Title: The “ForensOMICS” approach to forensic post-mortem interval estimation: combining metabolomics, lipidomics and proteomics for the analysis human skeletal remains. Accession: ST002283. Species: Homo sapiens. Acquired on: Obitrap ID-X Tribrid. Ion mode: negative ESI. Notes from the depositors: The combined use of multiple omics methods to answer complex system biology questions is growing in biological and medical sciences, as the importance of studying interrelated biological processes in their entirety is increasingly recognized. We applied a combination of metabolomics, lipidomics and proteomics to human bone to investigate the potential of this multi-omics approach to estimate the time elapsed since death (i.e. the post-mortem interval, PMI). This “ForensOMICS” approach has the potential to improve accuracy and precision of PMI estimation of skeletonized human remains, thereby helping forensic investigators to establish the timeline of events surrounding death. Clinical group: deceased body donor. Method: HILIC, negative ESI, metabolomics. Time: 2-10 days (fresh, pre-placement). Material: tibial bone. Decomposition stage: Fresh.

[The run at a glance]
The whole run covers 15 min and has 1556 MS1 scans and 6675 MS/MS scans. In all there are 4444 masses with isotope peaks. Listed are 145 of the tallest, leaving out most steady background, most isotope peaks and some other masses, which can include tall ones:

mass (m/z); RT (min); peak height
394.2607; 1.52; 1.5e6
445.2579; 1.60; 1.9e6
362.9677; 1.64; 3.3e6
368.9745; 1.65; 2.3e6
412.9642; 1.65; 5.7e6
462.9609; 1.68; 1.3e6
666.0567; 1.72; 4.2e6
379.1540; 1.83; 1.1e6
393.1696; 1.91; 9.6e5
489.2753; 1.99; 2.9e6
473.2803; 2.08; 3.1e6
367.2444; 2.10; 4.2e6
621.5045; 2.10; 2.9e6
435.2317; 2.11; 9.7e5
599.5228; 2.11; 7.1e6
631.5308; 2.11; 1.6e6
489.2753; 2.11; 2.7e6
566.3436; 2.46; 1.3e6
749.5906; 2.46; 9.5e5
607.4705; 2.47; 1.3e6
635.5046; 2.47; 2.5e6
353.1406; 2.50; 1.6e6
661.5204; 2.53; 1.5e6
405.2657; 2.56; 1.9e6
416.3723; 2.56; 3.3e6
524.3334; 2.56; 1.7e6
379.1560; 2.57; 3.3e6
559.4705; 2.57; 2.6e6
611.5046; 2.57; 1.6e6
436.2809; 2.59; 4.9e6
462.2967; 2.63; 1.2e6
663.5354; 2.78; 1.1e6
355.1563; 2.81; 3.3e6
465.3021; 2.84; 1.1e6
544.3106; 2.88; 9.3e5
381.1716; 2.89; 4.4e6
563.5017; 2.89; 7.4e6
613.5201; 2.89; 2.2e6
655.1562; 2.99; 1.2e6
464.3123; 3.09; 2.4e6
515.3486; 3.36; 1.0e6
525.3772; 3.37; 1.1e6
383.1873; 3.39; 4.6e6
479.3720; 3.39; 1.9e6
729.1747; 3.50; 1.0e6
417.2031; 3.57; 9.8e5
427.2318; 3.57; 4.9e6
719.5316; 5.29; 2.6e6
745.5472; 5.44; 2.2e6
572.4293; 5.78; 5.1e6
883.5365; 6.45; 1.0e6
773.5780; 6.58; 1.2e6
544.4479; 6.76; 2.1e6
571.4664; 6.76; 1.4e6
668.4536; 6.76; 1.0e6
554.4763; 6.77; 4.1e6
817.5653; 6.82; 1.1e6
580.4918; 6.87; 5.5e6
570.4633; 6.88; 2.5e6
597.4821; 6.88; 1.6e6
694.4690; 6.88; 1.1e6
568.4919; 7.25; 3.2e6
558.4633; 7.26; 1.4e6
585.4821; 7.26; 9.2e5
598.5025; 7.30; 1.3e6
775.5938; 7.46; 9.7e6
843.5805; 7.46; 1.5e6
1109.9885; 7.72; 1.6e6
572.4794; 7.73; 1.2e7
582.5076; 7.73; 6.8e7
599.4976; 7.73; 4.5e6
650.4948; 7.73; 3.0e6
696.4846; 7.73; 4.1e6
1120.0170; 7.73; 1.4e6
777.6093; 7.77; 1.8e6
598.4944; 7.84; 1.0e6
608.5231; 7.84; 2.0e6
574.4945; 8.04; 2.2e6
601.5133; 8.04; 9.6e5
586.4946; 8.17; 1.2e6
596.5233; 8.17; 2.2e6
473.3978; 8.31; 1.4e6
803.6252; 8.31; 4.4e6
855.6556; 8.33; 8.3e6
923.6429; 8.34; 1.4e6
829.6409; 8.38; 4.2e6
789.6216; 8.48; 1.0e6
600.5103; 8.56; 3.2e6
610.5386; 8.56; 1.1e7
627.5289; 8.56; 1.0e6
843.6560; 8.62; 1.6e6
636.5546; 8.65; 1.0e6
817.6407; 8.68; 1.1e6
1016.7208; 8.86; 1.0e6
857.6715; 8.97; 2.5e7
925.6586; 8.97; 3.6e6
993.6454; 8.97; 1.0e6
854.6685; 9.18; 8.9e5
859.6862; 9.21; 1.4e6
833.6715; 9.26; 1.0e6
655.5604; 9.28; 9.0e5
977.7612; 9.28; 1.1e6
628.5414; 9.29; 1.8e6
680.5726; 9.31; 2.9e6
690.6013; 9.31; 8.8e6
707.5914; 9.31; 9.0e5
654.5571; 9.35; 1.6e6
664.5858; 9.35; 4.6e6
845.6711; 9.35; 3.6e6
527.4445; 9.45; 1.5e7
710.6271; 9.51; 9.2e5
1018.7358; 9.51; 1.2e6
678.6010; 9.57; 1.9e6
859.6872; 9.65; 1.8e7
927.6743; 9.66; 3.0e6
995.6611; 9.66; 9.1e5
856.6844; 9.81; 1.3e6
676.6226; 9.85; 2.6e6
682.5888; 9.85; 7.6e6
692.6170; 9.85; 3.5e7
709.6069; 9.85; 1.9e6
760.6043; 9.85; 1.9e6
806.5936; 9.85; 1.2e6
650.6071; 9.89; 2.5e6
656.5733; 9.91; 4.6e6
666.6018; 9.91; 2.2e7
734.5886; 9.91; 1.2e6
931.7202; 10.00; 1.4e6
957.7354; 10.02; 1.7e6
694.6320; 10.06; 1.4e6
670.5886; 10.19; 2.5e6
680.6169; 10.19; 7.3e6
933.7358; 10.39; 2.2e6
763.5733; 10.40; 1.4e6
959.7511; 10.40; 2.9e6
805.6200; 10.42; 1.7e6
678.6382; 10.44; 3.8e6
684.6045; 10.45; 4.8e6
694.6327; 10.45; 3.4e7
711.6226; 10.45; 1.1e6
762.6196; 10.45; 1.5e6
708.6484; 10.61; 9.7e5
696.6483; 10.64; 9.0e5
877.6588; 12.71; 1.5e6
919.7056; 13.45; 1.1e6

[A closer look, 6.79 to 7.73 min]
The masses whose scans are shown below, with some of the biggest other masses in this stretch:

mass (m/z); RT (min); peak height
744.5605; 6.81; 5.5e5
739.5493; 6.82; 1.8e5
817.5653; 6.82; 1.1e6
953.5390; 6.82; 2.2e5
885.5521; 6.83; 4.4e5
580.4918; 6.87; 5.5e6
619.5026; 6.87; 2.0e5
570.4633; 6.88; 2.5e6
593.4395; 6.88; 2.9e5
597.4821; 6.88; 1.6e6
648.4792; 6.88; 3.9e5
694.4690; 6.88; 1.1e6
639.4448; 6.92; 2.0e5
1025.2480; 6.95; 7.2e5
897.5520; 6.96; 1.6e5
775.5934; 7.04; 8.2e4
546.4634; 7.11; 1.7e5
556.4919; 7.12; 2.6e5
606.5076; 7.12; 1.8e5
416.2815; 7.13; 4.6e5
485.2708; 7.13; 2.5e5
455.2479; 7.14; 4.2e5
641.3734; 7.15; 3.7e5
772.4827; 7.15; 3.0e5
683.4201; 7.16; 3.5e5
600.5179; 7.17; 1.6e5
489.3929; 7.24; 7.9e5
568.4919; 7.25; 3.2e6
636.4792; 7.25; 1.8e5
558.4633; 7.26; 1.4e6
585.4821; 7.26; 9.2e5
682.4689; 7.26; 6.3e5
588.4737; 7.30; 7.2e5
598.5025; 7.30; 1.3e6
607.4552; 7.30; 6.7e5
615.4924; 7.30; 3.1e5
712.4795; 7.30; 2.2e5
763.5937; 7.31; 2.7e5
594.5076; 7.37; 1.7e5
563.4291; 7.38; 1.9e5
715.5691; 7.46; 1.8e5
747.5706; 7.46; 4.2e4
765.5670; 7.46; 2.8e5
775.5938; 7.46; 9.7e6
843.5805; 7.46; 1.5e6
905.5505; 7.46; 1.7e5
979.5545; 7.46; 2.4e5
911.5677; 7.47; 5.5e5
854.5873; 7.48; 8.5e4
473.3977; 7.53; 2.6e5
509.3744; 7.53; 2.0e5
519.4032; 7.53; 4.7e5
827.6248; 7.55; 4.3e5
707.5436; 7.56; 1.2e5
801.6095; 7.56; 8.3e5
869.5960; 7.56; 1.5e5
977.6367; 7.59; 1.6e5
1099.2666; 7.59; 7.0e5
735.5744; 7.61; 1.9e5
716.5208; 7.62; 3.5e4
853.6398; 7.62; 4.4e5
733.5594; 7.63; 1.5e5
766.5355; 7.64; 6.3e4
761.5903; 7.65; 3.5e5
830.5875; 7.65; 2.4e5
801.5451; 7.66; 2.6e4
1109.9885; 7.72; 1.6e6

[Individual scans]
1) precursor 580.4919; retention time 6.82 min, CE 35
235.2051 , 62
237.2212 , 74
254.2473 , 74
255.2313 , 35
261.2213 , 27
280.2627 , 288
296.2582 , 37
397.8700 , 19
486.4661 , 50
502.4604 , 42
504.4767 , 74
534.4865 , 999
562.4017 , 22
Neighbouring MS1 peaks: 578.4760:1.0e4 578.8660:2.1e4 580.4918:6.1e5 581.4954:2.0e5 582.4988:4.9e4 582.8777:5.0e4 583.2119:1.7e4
Ion formula C35H66NO5-; adduct and structure open. Likely class: Fatty Acyls.

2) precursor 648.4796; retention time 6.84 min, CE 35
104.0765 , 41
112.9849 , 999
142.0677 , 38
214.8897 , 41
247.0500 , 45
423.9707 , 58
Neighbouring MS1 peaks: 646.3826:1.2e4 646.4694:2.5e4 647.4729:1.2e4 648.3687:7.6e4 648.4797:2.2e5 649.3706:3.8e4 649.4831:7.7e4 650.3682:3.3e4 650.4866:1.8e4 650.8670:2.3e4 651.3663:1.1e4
Appears at about the same time as scan 1, and the two masses fit one molecule, C34H65NO3, as [M+HCOO]- there and [M+HCOO+HCOONa]- here. That would make the ion C36H67NNaO7-.

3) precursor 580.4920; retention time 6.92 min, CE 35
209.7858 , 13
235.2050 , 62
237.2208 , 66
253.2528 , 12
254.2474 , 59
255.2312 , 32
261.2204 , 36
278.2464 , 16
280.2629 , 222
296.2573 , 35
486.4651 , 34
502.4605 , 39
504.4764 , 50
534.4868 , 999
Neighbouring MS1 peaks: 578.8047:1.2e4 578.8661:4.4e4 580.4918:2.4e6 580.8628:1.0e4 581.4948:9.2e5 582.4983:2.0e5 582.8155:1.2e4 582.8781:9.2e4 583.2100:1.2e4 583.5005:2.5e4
Ion formula C35H66NO5-; adduct and structure open.

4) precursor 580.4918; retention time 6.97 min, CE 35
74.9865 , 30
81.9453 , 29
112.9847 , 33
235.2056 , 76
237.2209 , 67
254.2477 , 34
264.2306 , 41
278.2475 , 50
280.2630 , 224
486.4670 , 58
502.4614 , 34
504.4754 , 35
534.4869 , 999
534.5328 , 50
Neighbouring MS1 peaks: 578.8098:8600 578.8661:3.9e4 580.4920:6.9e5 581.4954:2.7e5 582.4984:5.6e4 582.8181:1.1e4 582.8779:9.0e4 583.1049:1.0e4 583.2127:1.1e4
Ion formula C35H66NO5-; adduct and structure open. Likely class: Fatty Acyls.

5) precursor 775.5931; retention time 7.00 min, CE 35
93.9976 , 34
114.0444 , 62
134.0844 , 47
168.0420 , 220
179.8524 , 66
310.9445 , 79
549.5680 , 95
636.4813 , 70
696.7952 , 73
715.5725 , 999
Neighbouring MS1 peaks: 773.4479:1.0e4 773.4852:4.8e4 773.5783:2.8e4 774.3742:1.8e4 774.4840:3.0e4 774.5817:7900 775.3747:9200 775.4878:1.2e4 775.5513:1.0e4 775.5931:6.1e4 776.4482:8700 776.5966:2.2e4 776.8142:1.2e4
[M+HCOO]- of SM 36:1;O2, C41H83N2O6P (rule-based lipid annotation). Sum composition; the individual chains are not resolved.

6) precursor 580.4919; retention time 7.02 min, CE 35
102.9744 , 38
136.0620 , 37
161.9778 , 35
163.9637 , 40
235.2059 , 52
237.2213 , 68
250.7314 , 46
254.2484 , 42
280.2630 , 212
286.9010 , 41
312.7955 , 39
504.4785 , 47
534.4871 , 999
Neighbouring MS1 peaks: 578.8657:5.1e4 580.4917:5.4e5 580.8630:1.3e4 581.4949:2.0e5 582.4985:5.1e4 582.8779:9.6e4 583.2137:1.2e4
Ion formula C35H66NO5-; adduct and structure open. Likely class: Fatty Acyls.

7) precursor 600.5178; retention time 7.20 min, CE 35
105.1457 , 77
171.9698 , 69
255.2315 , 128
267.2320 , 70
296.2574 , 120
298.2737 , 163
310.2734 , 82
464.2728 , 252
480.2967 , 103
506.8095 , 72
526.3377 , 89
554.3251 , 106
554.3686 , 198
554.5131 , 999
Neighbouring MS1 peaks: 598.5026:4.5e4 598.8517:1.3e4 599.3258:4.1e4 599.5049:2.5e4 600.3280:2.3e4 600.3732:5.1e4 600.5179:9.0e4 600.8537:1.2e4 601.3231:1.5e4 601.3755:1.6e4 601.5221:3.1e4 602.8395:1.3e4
Ion formula C35H70NO6-; adduct and structure open.

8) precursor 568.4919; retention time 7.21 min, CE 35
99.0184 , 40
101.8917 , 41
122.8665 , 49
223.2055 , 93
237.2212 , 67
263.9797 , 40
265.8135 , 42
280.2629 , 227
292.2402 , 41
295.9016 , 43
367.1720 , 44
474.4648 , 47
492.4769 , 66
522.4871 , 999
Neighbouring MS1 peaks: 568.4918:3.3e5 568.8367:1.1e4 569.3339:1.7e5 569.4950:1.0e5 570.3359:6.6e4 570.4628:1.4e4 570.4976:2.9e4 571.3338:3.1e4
Ion formula C34H66NO5-; adduct and structure open. Likely class: Sphingolipids.

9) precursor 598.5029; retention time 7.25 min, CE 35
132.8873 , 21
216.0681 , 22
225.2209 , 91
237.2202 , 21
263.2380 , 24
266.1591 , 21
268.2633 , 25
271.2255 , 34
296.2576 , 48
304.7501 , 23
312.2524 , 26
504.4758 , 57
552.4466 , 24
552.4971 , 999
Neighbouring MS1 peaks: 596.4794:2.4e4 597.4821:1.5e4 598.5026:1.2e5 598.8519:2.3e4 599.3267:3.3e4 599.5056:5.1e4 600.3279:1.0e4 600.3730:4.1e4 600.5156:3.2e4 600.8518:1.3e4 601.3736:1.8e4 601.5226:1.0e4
Ion formula C35H68NO6-; adduct and structure open. Likely class: Sphingolipids.

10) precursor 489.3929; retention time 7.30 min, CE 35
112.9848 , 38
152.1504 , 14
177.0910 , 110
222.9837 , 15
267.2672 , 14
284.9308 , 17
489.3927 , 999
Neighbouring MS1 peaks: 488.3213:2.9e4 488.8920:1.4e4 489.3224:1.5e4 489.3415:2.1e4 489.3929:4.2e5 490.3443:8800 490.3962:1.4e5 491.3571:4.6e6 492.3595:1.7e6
Ion formula C31H53O4-; adduct and structure open.

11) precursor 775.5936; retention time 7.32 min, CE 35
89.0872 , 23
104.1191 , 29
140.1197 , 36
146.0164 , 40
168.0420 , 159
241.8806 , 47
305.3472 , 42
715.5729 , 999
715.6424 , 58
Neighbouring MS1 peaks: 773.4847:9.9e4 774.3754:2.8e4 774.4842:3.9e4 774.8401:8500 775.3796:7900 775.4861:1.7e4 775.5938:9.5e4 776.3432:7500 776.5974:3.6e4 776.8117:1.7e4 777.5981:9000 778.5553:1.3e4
[M+HCOO]- of SM 36:1;O2, C41H83N2O6P (rule-based lipid annotation). Sum composition; the individual chains are not resolved.

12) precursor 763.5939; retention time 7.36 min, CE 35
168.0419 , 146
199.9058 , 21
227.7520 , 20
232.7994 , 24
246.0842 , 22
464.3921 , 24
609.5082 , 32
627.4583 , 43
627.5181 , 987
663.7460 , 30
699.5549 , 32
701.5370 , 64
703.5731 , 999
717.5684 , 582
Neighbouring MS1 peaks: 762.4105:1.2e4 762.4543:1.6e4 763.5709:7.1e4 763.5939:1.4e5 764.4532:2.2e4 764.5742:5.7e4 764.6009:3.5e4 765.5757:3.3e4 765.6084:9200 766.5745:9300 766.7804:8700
SM 35:0;O2, C40H83N2O6P, [M+HCOO]-; sphingomyelin by its class-specific fragments. Sum composition; the individual chains are not resolved.

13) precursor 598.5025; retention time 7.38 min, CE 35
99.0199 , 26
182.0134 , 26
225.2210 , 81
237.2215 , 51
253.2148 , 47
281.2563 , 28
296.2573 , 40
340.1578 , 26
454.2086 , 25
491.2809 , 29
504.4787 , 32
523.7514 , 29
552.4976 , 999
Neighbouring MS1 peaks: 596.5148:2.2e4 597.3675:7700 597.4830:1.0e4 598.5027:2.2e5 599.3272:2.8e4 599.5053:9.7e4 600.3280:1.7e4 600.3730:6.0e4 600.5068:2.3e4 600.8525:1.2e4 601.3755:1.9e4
Ion formula C35H68NO6-; adduct and structure open. Likely class: Sphingolipids.

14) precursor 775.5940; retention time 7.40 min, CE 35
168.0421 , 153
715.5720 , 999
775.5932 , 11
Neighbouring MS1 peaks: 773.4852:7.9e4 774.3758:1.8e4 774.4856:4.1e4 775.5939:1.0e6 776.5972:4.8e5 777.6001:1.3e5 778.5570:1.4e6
[M+HCOO]- of SM 36:1;O2, C41H83N2O6P.

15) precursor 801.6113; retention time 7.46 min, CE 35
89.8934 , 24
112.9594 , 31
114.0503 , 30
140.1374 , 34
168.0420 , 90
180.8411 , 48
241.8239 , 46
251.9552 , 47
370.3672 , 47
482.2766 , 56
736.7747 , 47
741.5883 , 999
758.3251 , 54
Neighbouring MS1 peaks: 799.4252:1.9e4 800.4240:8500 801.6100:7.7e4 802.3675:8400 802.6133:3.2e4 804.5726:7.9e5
[M+HCOO]- of SM 38:2;O2, C43H85N2O6P (rule-based lipid annotation).

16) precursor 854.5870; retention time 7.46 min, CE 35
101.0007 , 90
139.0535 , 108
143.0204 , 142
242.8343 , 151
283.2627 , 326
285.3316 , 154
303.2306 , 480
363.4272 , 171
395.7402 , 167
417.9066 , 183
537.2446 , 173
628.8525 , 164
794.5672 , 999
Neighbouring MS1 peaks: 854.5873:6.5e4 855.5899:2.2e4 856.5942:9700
Fragments are those of a phosphatidylcholine. Mass fits PC 18:0_20:4, C46H84NO8P, as [M+HCOO]-.

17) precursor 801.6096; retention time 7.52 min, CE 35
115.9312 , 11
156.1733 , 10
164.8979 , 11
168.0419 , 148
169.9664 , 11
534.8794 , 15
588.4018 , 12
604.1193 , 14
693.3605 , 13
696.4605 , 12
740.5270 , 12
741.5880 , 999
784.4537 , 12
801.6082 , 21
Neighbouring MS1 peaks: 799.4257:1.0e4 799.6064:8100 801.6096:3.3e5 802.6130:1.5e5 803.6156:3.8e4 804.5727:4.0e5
Level 3: SM 38:2;O2 | C43H85N2O6P | [M+HCOO]-.

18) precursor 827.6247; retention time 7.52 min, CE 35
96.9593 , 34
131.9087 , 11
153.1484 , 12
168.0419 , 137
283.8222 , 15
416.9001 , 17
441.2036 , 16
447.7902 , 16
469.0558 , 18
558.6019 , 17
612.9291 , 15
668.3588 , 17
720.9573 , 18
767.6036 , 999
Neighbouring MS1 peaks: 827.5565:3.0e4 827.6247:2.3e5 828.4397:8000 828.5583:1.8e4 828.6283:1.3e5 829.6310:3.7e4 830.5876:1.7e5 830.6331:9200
Level 3: SM 40:3;O2 | C45H87N2O6P | [M+HCOO]-.

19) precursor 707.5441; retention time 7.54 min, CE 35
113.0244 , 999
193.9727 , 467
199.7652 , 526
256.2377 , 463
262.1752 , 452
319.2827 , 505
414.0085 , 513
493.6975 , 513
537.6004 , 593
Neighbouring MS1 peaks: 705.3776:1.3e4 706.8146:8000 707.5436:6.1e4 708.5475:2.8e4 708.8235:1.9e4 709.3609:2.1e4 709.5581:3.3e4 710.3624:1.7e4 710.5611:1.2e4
Best ion formula, uncertain: C42H75O8-. A better scan would help confirm this. Much of the strong signal is not assigned to this ion.

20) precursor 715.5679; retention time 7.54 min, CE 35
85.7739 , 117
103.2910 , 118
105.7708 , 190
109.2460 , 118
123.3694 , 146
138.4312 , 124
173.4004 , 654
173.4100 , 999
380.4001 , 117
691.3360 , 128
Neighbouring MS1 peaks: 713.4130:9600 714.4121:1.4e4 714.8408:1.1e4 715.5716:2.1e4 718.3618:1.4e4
Ion formula C40H80N2O6P-; adduct and structure open. This ion alone may not settle the call. Much of the strong signal is not assigned to this ion.

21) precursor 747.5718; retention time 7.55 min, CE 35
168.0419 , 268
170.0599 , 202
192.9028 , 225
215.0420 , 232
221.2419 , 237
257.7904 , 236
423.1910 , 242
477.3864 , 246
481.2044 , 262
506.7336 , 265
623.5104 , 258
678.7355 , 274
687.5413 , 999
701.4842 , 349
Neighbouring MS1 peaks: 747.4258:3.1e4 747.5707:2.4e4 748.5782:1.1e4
Best ion formula, uncertain: C45H79O8-. A better scan would help confirm this. Much of the strong signal is not assigned to this ion. The spectrum may be mixed.

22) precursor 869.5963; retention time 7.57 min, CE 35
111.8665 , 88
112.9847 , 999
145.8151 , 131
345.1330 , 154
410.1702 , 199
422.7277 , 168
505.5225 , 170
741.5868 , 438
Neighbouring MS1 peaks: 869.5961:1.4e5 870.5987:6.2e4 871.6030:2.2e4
Elutes with scan 15, and the two masses fit one molecule, C43H85N2O6P, as [M+HCOO]- there and [M+HCOO+HCOONa]- here. That would make the ion C45H87N2NaO10P-.

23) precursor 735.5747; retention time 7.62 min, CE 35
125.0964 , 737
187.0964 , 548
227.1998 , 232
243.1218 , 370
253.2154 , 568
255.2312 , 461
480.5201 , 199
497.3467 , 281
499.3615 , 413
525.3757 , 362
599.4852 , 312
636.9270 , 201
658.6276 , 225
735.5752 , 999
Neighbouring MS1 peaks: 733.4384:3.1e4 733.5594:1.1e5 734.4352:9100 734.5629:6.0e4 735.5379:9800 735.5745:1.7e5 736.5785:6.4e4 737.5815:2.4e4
Candidate ion formulas, none certain: C39H79N2O10-, score 0.14. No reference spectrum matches.

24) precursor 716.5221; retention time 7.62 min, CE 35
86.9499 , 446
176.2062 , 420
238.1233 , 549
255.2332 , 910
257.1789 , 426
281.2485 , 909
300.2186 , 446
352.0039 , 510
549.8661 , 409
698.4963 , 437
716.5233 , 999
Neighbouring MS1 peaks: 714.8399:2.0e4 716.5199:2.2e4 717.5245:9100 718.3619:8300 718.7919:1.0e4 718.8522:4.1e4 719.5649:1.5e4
Probably PE 34:1, C39H76NO8P, as [M-H]-.

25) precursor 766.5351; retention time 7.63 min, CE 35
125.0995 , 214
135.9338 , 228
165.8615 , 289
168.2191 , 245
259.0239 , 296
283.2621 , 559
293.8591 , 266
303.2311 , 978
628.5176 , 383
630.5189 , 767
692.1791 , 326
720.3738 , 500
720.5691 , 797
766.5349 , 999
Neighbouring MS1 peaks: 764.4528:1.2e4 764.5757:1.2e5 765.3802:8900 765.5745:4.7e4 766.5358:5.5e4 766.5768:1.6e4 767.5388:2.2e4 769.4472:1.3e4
Best ion formula, uncertain: C43H77NO8P-. A better scan would help confirm this.

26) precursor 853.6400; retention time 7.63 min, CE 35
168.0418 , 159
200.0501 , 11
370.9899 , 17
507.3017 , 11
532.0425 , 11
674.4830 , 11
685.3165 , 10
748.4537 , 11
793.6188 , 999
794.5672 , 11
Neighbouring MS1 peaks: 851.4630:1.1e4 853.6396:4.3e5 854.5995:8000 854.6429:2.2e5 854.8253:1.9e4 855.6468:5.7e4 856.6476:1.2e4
Neutral losses: C2H4O2 to 793.6188. Tentatively the lipid PE-Cer 44:4;O2 (C46H87N2O6P, [M+CH3COO]-). A better scan would help confirm this.

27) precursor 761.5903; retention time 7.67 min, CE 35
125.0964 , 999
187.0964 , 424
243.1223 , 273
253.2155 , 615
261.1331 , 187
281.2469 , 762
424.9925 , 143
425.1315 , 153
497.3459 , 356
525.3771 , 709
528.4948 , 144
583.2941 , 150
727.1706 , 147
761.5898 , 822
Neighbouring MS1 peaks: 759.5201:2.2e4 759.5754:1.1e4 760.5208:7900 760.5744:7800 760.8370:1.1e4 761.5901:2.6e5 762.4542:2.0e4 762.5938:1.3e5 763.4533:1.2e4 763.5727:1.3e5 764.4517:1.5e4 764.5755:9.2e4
Best ion formula, uncertain: C46H81O8-.

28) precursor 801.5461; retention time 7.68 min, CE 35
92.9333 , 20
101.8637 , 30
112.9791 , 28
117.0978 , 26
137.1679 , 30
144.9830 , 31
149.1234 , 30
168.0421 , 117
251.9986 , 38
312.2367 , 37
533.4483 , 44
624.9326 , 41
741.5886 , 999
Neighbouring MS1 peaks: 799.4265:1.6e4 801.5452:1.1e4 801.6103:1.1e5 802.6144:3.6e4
Best ion formula, uncertain: C45H78NaO10-. This ion alone may not settle the call. Much of the strong signal is not assigned to this ion. The spectrum may be mixed.

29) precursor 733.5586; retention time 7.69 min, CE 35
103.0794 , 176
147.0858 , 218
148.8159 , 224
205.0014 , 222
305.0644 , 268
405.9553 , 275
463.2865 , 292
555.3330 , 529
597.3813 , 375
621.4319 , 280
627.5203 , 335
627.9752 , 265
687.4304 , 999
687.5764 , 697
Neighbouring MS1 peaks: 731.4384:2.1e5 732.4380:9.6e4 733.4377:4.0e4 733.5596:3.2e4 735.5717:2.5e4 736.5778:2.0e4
Best ion formula, uncertain: C44H77O8-. A better scan would help confirm this. Much of the strong signal is not assigned to this ion. The spectrum may be mixed.

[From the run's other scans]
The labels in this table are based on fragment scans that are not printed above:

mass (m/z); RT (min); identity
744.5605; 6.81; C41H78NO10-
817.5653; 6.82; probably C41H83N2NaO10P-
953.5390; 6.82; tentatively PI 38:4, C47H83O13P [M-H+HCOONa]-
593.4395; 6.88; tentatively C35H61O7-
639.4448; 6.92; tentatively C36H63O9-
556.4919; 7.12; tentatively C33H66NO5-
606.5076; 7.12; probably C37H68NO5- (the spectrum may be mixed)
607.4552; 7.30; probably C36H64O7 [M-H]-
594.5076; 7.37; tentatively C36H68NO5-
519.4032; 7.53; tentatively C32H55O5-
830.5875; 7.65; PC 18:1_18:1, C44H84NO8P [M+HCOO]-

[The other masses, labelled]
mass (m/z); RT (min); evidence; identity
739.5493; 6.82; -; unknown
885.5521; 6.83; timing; probably [M-H]- of the molecule that gives 953.5390 (tentatively PI 38:4)
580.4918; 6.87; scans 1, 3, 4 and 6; C35H66NO5-, which with 570.4633, 597.4821 and 648.4792 fits [M+HCOO]- of C34H65NO3
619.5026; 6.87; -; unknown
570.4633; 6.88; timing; probably [M+Cl]- of the molecule that gives 580.4918 (C34H65NO3)
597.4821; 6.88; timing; probably [M+NO3]- of the molecule that gives 580.4918 (C34H65NO3)
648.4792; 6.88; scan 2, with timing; probably [M+HCOO+HCOONa]- of the molecule that gives 580.4918 (C34H65NO3)
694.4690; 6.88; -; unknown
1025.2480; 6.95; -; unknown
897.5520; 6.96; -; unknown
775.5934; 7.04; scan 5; SM 36:1;O2, C41H83N2O6P [M+HCOO]-
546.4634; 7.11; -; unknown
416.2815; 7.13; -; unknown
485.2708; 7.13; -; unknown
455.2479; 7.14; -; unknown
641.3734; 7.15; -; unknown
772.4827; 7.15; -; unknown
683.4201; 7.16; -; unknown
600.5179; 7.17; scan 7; C35H70NO6-
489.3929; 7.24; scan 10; C31H53O4-
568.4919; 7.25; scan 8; C34H66NO5-, which with 558.4633, 585.4821 and 636.4792 fits [M+HCOO]- of C33H65NO3
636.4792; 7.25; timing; probably [M+HCOO+HCOONa]- of the molecule that gives 568.4919 (C33H65NO3)
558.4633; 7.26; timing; probably [M+Cl]- of the molecule that gives 568.4919 (C33H65NO3)
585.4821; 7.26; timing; probably [M+NO3]- of the molecule that gives 568.4919 (C33H65NO3)
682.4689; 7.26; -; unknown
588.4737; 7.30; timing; probably [M+Cl]- of the molecule that gives 598.5025 (C34H67NO4)
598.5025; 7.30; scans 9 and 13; C35H68NO6-, which with 588.4737 and 615.4924 fits [M+HCOO]- of C34H67NO4
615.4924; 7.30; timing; probably [M+NO3]- of the molecule that gives 598.5025 (C34H67NO4)
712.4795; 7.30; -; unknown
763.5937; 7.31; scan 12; SM 35:0;O2, C40H83N2O6P [M+HCOO]-
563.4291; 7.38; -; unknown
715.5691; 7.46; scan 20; probably C40H80N2O6P- (the spectrum may be mixed)
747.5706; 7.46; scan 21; tentatively C45H79O8- (the spectrum may be mixed)
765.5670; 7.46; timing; probably [M+Cl]- of the molecule that gives 775.5938 (SM 36:1;O2)
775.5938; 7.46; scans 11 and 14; SM 36:1;O2, C41H83N2O6P [M+HCOO]-
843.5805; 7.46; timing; probably [M+HCOO+HCOONa]- of the molecule that gives 775.5938 (SM 36:1;O2)
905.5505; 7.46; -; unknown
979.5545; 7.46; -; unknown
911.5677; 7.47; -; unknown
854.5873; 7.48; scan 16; PC 18:0_20:4, C46H84NO8P [M+HCOO]-
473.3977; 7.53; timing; probably [M-H]- of the molecule that gives 519.4032 (tentatively C31H54O3)
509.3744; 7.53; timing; probably [M+Cl]- of the molecule that gives 519.4032 (tentatively C31H54O3)
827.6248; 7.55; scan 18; SM 40:3;O2, C45H87N2O6P [M+HCOO]-
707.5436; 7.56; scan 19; tentatively C42H75O8- (the spectrum may be mixed)
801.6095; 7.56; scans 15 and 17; SM 38:2;O2, C43H85N2O6P [M+HCOO]-
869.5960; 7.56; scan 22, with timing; probably [M+HCOO+HCOONa]- of the molecule that gives 801.6095 (SM 38:2;O2)
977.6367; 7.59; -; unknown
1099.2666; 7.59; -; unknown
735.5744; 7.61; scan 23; unknown
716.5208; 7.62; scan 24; likely PE 34:1, C39H76NO8P [M-H]-
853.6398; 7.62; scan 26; tentatively PE-Cer 44:4;O2, C46H87N2O6P [M+CH3COO]-
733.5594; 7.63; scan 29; tentatively C44H77O8- (the spectrum may be mixed)
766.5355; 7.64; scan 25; tentatively C43H77NO8P-
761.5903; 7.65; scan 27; tentatively C46H81O8-
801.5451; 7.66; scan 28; tentatively C45H78NaO10- (the spectrum may be mixed)
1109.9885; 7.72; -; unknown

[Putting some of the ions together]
- At 6.82 min, 2 masses probably come from one molecule, tentatively PI 38:4 (C47H83O13P): 953.5390 [M-H+HCOONa]- and 885.5521 [M-H]-.
- At 6.87 min, 4 masses probably come from one molecule, C34H65NO3: 580.4918 [M+HCOO]-, 570.4633 [M+Cl]-, 597.4821 [M+NO3]- and 648.4792 [M+HCOO+HCOONa]-.
- At 7.25 min, 4 masses probably come from one molecule, C33H65NO3: 568.4919 [M+HCOO]-, 558.4633 [M+Cl]-, 585.4821 [M+NO3]- and 636.4792 [M+HCOO+HCOONa]-.
- At 7.30 min, 3 masses probably come from one molecule, C34H67NO4: 598.5025 [M+HCOO]-, 588.4737 [M+Cl]- and 615.4924 [M+NO3]-.
- At 7.46 min, 3 masses probably come from one molecule, SM 36:1;O2 (C41H83N2O6P): 775.5938 [M+HCOO]-, 765.5670 [M+Cl]- and 843.5805 [M+HCOO+HCOONa]-.
- At 7.53 min, 3 masses probably come from one molecule, C31H54O3: 519.4032 [M+HCOO]-, 473.3977 [M-H]- and 509.3744 [M+Cl]-.
- At 7.56 min, 2 masses probably come from one molecule, SM 38:2;O2 (C43H85N2O6P): 801.6095 [M+HCOO]- and 869.5960 [M+HCOO+HCOONa]-.